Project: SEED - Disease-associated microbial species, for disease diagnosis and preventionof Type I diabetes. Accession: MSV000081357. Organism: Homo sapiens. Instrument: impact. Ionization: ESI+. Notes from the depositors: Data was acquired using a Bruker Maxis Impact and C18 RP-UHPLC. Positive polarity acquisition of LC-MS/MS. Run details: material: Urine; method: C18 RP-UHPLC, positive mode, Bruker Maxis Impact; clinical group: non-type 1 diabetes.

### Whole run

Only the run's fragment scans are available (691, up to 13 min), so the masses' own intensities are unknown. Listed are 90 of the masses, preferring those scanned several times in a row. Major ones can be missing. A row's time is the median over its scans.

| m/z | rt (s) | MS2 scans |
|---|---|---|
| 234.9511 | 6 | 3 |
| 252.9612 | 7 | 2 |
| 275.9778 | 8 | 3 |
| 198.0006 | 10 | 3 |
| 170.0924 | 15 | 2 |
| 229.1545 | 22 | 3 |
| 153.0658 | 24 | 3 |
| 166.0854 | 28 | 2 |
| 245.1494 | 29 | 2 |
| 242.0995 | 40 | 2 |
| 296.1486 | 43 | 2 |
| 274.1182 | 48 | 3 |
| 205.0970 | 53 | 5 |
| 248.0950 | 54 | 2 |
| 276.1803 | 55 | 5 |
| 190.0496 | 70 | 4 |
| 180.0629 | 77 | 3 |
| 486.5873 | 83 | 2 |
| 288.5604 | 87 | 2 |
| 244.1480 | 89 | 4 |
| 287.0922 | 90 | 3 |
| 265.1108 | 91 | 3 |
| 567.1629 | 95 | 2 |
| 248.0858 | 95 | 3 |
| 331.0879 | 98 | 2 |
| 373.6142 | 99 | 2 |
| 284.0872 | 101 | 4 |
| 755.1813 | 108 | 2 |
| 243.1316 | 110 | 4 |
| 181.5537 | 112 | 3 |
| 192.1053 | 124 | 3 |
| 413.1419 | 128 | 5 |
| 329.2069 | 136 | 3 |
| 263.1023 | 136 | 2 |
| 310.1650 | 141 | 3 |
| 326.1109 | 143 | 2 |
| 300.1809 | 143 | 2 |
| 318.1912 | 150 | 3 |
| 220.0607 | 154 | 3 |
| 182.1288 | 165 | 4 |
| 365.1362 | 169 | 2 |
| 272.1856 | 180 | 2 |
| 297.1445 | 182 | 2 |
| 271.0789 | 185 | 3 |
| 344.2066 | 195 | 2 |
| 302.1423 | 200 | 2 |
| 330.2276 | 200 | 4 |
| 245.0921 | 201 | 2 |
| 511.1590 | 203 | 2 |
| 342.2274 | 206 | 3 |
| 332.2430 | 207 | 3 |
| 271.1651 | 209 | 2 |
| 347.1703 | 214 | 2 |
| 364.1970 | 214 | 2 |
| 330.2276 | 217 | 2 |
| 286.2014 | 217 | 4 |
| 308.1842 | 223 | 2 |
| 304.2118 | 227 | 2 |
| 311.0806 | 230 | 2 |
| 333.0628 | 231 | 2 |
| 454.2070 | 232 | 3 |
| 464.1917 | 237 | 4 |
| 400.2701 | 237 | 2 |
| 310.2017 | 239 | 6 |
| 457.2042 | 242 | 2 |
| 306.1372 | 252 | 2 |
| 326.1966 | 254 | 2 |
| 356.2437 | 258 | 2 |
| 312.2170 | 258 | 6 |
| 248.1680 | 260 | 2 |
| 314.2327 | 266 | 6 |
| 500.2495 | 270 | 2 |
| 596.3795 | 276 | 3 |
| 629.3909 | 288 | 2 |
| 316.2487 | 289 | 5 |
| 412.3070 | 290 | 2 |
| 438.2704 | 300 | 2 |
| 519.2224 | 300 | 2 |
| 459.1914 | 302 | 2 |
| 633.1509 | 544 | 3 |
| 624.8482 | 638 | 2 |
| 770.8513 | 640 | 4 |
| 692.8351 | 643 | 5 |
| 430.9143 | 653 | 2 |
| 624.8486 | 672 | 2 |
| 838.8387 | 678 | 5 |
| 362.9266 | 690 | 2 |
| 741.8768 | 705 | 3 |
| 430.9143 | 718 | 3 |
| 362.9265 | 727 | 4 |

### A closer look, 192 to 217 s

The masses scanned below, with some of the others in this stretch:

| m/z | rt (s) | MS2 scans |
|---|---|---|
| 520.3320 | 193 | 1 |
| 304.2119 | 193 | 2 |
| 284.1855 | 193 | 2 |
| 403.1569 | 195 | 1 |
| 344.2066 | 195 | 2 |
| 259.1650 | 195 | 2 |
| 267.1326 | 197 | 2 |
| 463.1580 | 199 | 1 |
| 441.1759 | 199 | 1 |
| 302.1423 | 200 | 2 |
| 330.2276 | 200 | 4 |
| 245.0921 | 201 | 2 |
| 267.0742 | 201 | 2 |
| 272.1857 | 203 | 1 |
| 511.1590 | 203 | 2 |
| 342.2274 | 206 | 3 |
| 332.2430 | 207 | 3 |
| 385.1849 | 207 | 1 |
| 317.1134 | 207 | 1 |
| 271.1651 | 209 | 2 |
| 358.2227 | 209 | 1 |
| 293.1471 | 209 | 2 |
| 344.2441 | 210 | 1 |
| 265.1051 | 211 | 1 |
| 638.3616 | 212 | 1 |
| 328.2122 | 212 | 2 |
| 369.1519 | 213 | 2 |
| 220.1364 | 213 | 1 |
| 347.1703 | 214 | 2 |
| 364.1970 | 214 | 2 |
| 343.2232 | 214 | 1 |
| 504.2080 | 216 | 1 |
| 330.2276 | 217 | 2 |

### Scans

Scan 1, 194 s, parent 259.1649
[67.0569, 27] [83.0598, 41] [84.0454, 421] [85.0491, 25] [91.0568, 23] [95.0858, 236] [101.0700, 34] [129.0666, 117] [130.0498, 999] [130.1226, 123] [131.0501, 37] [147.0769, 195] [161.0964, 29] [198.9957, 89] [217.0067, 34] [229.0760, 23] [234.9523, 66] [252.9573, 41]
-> [M+H]+ of C12H22N2O4; a weak lead is 4-methylhexanoylglutamine, CCC(C)CCC(=O)NC(CCC(N)=O)C(=O)O or something close to it. (p = 0.52).
Annotated peaks:
147.0769 = C5H11N2O3+ (C7H12O lost)
130.1226 = C7H16NO+ (C5H7NO3 lost)
130.0498 = C5H8NO3+ (C7H15NO lost)
129.0666 = C5H9N2O2+ (C7H14O2 lost)
95.0858 = C7H11+ (C5H12N2O4 lost)
84.0454 = C4H6NO+ (C8H17NO3 lost)
83.0598 = C4H7N2+ (C8H16O4 lost)

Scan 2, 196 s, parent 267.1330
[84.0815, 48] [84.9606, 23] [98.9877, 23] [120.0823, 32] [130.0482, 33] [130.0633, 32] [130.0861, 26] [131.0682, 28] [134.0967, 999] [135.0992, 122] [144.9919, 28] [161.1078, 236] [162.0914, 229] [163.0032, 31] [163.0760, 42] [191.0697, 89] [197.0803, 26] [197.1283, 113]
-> C13H19N2O4+; most likely C13H18N2O4 as [M+H]+. No structure assigned. A better scan would help confirm this. (p = 0.80).
Possible structures for C13H18N2O4 [M+H]+ (probability):
CC(=O)NC(CCCCn1cccc1C=O)C(=O)O (in silico) 16%
none of these 84%
Annotated peaks:
197.1283 = C10H17N2O2+ (C3H2O2 lost)
191.0697 = C11H11O3+ (C2H8N2O lost)
163.0760 = C10H11O2+ (C3H8N2O2 lost)
162.0914 = C10H12NO+ (C3H7NO3 lost)
161.1078 = C10H13N2+ (C3H6O4 lost)
134.0967 = C9H12N+ (C4H7NO4 lost)
84.0815 = C5H10N+ (C8H9NO4 lost)

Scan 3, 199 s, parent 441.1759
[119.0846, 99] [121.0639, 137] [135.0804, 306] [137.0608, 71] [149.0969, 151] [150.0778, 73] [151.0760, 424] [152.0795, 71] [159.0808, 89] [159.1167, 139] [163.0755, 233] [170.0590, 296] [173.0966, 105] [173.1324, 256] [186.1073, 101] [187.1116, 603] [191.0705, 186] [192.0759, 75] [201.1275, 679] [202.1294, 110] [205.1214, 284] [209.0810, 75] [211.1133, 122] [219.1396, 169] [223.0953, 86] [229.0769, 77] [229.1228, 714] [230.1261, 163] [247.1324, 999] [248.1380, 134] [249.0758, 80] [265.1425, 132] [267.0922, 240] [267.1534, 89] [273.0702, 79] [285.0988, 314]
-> C21H29O10+; most likely C21H28O10 as [M+H]+. No structure assigned. (p = 0.94).
Annotated peaks:
265.1425 = C15H21O4+ (C6H8O6 lost)
249.0758 = C13H13O5+ (C8H16O5 lost)
247.1324 = C15H19O3+ (C6H10O7 lost)
229.1228 = C15H17O2+
209.0810 = C11H13O4+
205.1214 = C13H17O2+
201.1275 = C14H17O+
191.0705 = C11H11O3+
187.1116 = C13H15O+
173.1324 = C13H17+
173.0966 = C12H13O+
163.0755 = C10H11O2+
159.1167 = C12H15+
159.0808 = C11H11O+
151.0760 = C9H11O2+
149.0969 = C10H13O+
137.0608 = C8H9O2+
135.0804 = C9H11O+
121.0639 = C8H9O+
119.0846 = C9H11+

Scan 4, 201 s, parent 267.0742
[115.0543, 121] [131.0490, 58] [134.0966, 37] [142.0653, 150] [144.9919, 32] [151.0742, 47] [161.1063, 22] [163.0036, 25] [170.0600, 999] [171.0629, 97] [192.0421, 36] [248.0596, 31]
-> Ion formula probably C13H12N2NaO3+. (p = 0.78).
Possible structures for C13H12N2O3 [M+Na]+ (probability):
2-[3-(1H-indol-2-yl)prop-2-enoylamino]acetic acid, O=C(O)CNC(=O)C=Cc1cc2ccccc2[nH]1 15%
Indolyl-3-acryloylglycine, O=C(O)CNC(=O)C=Cc1c[nH]c2ccccc12 5%
none of these 80%
Annotated peaks:
170.0600 = C11H8NO+ (C2H4NNaO2 lost)
142.0653 = C10H8N+ (C3H4NNaO3 lost)
131.0490 = C9H7O+ (C4H5N2NaO2 lost)
115.0543 = C9H7+ (C4H5N2NaO3 lost)

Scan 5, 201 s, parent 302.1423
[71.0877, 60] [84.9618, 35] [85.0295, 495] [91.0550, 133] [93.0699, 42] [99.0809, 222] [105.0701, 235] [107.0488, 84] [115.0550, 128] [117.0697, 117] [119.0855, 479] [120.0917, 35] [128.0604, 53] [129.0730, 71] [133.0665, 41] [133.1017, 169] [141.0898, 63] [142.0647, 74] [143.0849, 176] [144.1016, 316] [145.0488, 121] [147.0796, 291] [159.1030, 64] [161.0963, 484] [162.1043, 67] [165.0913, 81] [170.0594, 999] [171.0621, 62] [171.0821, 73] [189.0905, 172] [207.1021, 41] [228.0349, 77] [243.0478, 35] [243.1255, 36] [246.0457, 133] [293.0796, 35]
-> Ion formula probably C14H24NO4S+. (p = 0.50).
Annotated peaks:
207.1021 = C12H15O3+
189.0905 = C12H13O2+
170.0594 = C11H8NO+
165.0913 = C10H13O2+ (C4H11NO2S lost)
161.0963 = C11H13O+
147.0796 = C10H11O+
145.0488 = C6H9O4+ (C8H15NS lost)
143.0849 = C11H11+
133.1017 = C10H13+ (C4H11NO4S lost)
129.0730 = C7H13S+ (C7H11NO4 lost)
119.0855 = C9H11+ (C5H13NO4S lost)
117.0697 = C9H9+
115.0550 = C9H7+
107.0488 = C7H7O+ (C7H17NO3S lost)
105.0701 = C8H9+ (C6H15NO4S lost)
99.0809 = C6H11O+
93.0699 = C7H9+
91.0550 = C7H7+

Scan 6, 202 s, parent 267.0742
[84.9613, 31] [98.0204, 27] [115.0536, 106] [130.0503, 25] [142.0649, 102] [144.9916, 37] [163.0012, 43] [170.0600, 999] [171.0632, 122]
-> Ion formula probably C13H12N2NaO3+. (p = 0.78).
Possible structures for C13H12N2O3 [M+Na]+ (probability):
2-[3-(1H-indol-2-yl)prop-2-enoylamino]acetic acid, O=C(O)CNC(=O)C=Cc1cc2ccccc2[nH]1 15%
Indolyl-3-acryloylglycine, O=C(O)CNC(=O)C=Cc1c[nH]c2ccccc12 5%
none of these 80%
Annotated peaks:
170.0600 = C11H8NO+ (C2H4NNaO2 lost)
142.0649 = C10H8N+ (C3H4NNaO3 lost)
115.0536 = C9H7+ (C4H5N2NaO3 lost)

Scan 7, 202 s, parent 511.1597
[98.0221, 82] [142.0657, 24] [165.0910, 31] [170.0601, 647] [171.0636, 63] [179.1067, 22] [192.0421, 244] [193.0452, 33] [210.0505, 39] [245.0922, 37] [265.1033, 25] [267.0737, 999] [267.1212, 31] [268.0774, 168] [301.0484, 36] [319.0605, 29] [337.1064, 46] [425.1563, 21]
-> Ion formula probably C26H24N4NaO6+. (p = 0.81).
Annotated peaks:
192.0421 = C11H7NNaO+
170.0601 = C11H8NO+

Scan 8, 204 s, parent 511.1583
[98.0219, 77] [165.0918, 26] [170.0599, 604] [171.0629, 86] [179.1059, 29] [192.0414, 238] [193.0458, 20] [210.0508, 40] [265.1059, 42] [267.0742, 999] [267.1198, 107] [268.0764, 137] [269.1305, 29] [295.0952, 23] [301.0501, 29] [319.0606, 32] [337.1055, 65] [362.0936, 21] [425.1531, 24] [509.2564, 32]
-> Ion formula probably C26H24N4NaO6+. (p = 0.81).
Annotated peaks:
267.0742 = C13H12N2NaO3+
210.0508 = C8H8N3O4+
170.0599 = C11H8NO+
98.0219 = C2H5NNaO2+

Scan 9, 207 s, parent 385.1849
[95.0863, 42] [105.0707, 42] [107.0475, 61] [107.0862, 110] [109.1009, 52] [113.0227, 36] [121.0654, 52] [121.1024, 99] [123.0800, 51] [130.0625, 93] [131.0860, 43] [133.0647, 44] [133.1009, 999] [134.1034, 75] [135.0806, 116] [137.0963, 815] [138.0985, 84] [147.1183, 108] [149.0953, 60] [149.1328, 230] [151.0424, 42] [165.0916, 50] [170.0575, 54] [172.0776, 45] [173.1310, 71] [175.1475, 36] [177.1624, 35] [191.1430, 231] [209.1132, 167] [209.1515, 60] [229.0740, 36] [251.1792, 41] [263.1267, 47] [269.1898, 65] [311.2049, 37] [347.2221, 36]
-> C19H29O8+; most likely C19H28O8 as [M+H]+. No structure assigned. (p = 0.88).
Possible structures for C19H28O8 [M+H]+ (probability):
CC1=CC(=O)CC(C)(C)C1C=CC(C)OC1OC(C(=O)O)C(O)C(O)C1O (in silico) 13%
none of these 87%
Annotated peaks:
263.1267 = C15H19O4+ (C4H10O4 lost)
191.1430 = C13H19O+ (C6H10O7 lost)
165.0916 = C10H13O2+
149.1328 = C11H17+
149.0953 = C10H13O+
137.0963 = C9H13O+
135.0806 = C9H11O+
133.1009 = C10H13+
133.0647 = C9H9O+
131.0860 = C10H11+
123.0800 = C8H11O+
121.0654 = C8H9O+
109.1009 = C8H13+
107.0862 = C8H11+
105.0707 = C8H9+
95.0863 = C7H11+

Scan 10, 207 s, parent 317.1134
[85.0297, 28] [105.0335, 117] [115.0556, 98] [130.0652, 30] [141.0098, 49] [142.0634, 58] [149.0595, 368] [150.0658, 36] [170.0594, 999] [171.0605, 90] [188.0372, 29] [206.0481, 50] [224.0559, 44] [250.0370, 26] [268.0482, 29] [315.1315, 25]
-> Ion formula probably C16H17N2O5+. (p = 0.52).
Annotated peaks:
224.0559 = C10H10NO5+ (C6H7N lost)
170.0594 = C11H8NO+ (C5H9NO4 lost)
149.0595 = C9H9O2+ (C7H8N2O3 lost)
105.0335 = C7H5O+

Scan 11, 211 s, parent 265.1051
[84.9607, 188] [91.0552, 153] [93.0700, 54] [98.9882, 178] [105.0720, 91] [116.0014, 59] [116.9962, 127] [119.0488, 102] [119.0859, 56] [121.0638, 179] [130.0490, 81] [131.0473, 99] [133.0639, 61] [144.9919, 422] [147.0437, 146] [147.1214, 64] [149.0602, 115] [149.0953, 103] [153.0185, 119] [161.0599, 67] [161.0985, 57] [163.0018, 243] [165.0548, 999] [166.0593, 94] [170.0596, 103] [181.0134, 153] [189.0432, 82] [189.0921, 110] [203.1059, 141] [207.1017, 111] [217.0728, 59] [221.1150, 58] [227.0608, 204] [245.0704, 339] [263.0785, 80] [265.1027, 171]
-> Ion formula probably C12H18NaO5+. A better scan would help confirm this.

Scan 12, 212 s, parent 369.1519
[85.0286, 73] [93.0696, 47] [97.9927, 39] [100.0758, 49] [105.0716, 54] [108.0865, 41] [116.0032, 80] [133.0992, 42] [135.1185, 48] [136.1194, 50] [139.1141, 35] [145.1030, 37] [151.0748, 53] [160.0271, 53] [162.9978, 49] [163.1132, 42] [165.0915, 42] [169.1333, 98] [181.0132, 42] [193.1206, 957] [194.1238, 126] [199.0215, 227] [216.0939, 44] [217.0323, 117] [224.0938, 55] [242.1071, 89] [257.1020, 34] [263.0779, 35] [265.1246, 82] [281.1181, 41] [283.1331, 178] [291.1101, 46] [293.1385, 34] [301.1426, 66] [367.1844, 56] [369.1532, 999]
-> The ion is C16H26NaO8+. (p = 0.93).
Annotated peaks:
369.1532 = precursor
217.0323 = C6H10NaO7+ (C10H16O lost)
199.0215 = C6H8NaO6+ (C10H18O2 lost)
193.1206 = C10H18NaO2+ (C6H8O6 lost)
181.0132 = C8H5O5+
165.0915 = C10H13O2+
151.0748 = C9H11O2+
93.0696 = C7H9+
85.0286 = C4H5O2+

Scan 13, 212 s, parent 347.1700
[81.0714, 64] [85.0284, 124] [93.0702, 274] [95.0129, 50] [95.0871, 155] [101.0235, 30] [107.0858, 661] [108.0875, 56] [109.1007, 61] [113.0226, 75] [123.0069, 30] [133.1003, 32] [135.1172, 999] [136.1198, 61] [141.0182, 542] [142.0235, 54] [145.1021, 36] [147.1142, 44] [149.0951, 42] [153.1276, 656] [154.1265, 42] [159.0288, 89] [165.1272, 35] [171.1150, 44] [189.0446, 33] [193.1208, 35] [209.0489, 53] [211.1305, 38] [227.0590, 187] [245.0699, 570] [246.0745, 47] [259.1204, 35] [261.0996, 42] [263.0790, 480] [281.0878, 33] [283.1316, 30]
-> C16H27O8+; most likely C16H26O8 as [M+H]+. No structure assigned. (p = 0.82).
Annotated peaks:
159.0288 = C6H7O5+ (C10H20O3 lost)
153.1276 = C10H17O+ (C6H10O7 lost)
141.0182 = C6H5O4+
135.1172 = C10H15+
113.0226 = C5H5O3+
109.1007 = C8H13+
107.0858 = C8H11+
95.0129 = C5H3O2+
93.0702 = C7H9+
85.0284 = C4H5O2+

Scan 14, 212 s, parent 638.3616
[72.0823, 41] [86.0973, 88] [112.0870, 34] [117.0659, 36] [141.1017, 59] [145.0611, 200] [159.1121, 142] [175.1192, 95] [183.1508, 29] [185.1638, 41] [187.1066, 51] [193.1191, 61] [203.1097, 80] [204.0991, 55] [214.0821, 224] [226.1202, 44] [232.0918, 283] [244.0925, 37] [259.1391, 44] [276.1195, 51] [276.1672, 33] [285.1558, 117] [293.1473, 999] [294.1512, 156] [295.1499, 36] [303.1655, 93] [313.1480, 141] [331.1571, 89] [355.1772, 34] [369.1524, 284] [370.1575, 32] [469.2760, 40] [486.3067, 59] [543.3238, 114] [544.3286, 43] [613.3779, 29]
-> Small ions: 86.0973 C5H12N+. Formula: undetermined. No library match.

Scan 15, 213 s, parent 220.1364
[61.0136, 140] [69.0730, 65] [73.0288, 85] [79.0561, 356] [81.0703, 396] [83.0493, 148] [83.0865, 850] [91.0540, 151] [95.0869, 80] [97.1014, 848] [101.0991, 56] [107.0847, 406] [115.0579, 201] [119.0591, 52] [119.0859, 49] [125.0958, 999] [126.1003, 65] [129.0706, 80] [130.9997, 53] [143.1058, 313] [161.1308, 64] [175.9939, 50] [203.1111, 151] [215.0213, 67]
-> Ion formula probably C10H22NO2S+. This spectrum alone may not be enough to confirm it. (p = 0.80).
Annotated peaks:
203.1111 = C10H19O2S+ (NH3 lost)
143.1058 = C8H15O2+ (C2H7NS lost)
125.0958 = C8H13O+
119.0859 = C9H11+
115.0579 = C6H11S+ (C4H11NO2 lost)
107.0847 = C8H11+
97.1014 = C7H13+ (C3H9NO2S lost)
91.0540 = C7H7+
83.0865 = C6H11+ (C4H11NO2S lost)
83.0493 = C5H7O+
81.0703 = C6H9+
73.0288 = C3H5O2+ (C7H17NS lost)

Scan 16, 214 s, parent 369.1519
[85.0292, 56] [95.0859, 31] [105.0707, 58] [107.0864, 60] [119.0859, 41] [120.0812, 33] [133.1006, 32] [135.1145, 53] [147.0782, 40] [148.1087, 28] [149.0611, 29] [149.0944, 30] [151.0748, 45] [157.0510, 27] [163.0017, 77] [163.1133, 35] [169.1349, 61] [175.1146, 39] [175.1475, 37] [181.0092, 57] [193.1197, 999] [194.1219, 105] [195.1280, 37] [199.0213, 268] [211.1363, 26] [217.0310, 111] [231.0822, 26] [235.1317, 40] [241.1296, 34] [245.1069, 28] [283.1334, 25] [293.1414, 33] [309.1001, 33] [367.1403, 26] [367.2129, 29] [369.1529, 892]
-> Comes out with scan 13, and together they fit one molecule, C16H26O8, as [M+H]+ there and [M+Na]+ here. So this ion is probably C16H26NaO8+.
Annotated peaks:
369.1529 = precursor
217.0310 = C6H10NaO7+ (C10H16O lost)
199.0213 = C6H8NaO6+ (C10H18O2 lost)
193.1197 = C10H18NaO2+ (C6H8O6 lost)
151.0748 = C9H11O2+
147.0782 = C8H12NaO+
119.0859 = C9H11+
107.0864 = C8H11+
105.0707 = C8H9+
85.0292 = C4H5O2+

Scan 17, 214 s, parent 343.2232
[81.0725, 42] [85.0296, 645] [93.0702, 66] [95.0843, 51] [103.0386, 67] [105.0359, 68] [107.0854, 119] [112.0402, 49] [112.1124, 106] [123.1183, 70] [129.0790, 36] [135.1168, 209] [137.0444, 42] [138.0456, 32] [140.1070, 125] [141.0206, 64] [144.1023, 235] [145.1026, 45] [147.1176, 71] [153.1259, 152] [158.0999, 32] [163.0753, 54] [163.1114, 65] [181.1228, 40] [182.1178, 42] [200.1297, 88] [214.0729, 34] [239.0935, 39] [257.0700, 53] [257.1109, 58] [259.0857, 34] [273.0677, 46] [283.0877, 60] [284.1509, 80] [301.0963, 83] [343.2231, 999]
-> C17H31N2O5+; most likely C17H30N2O5 as [M+H]+. No structure assigned. (p = 0.82).
Annotated peaks:
343.2231 = precursor
284.1509 = C14H22NO5+ (C3H9N lost)
182.1178 = C10H16NO2+ (C7H15NO3 lost)
181.1228 = C11H17O2+ (C6H14N2O3 lost)
163.1114 = C11H15O+ (C6H16N2O4 lost)
163.0753 = C10H11O2+
147.1176 = C11H15+ (C6H16N2O5 lost)
144.1023 = C7H14NO2+ (C10H17NO3 lost)
140.1070 = C8H14NO+
137.0444 = C4H9O5+
135.1168 = C10H15+
112.1124 = C7H14N+
112.0402 = C5H6NO2+
107.0854 = C8H11+
103.0386 = C4H7O3+
93.0702 = C7H9+

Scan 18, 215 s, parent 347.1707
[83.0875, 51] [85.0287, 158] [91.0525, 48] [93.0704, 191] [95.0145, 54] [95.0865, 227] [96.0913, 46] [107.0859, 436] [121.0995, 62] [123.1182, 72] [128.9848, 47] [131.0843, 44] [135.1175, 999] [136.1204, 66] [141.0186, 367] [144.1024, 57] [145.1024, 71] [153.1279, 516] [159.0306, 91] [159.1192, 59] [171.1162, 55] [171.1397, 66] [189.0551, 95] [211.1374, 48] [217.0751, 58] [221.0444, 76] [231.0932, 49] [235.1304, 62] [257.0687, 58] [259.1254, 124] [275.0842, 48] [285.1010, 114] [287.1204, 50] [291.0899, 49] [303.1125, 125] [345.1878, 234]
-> C16H27O8+; most likely C16H26O8 as [M+H]+. No structure assigned. (p = 0.80).
Annotated peaks:
189.0551 = C11H9O3+
171.1162 = C13H15+
153.1279 = C10H17O+ (C6H10O7 lost)
141.0186 = C6H5O4+
135.1175 = C10H15+
107.0859 = C8H11+
95.0865 = C7H11+
93.0704 = C7H9+
85.0287 = C4H5O2+

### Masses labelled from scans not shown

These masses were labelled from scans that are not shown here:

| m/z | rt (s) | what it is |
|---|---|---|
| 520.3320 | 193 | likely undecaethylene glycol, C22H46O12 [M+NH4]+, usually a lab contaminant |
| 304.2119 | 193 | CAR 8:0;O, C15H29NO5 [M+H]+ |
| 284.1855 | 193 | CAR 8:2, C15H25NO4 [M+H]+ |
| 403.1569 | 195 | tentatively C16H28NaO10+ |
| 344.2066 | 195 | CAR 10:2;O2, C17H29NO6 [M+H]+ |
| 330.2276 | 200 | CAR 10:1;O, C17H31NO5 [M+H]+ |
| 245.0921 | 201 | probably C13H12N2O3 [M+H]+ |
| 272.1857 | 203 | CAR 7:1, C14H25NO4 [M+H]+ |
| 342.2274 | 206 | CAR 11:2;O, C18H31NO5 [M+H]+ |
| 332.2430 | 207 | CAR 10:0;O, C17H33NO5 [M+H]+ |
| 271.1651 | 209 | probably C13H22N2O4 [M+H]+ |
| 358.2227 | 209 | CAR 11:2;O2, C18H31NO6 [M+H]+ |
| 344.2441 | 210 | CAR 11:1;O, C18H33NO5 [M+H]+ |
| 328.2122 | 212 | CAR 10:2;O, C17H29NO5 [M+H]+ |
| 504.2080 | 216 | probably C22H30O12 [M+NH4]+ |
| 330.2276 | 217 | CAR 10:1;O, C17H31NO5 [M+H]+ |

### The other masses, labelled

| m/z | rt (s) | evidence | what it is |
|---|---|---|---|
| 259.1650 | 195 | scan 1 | tentatively 4-methylhexanoylglutamine or an isomer, C12H22N2O4 [M+H]+ |
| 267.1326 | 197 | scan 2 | probably C13H18N2O4 [M+H]+ |
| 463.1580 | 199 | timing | probably [M+Na]+ of the molecule that gives 441.1759 (C21H28O10) |
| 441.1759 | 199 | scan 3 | probably C21H28O10 [M+H]+ |
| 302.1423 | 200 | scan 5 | tentatively C14H24NO4S+ |
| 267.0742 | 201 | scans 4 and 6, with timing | probably [M+Na]+ of the molecule that gives 245.0921 (C13H12N2O3) |
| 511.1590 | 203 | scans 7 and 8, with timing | probably [2M+Na]+ of the molecule that gives 245.0921 (C13H12N2O3) |
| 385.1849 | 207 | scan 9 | probably C19H28O8 [M+H]+ |
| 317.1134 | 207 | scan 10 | tentatively C16H17N2O5+ |
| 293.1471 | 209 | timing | probably [M+Na]+ of the molecule that gives 271.1651 (C13H22N2O4) |
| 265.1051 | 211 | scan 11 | tentatively C12H18NaO5+ |
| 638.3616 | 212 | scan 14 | not assigned |
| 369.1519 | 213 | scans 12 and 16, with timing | probably [M+Na]+ of the molecule that gives 347.1703 (C16H26O8) |
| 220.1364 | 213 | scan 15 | tentatively C10H22NO2S+ |
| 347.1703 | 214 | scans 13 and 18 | probably C16H26O8 [M+H]+ |
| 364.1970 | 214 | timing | probably [M+NH4]+ of the molecule that gives 347.1703 (C16H26O8) |
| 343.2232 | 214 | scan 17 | probably C17H30N2O5 [M+H]+ |

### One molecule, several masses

- At 199 s, 2 masses probably come from one molecule, C21H28O10: 441.1759 [M+H]+ and 463.1580 [M+Na]+.
- At 201 s, 3 masses probably come from one molecule, C13H12N2O3: 245.0921 [M+H]+, 267.0742 [M+Na]+ and 511.1590 [2M+Na]+.
- At 209 s, 2 masses probably come from one molecule, C13H22N2O4: 271.1651 [M+H]+ and 293.1471 [M+Na]+.
- At 214 s, 3 masses probably come from one molecule, C16H26O8: 347.1703 [M+H]+, 369.1519 [M+Na]+ and 364.1970 [M+NH4]+.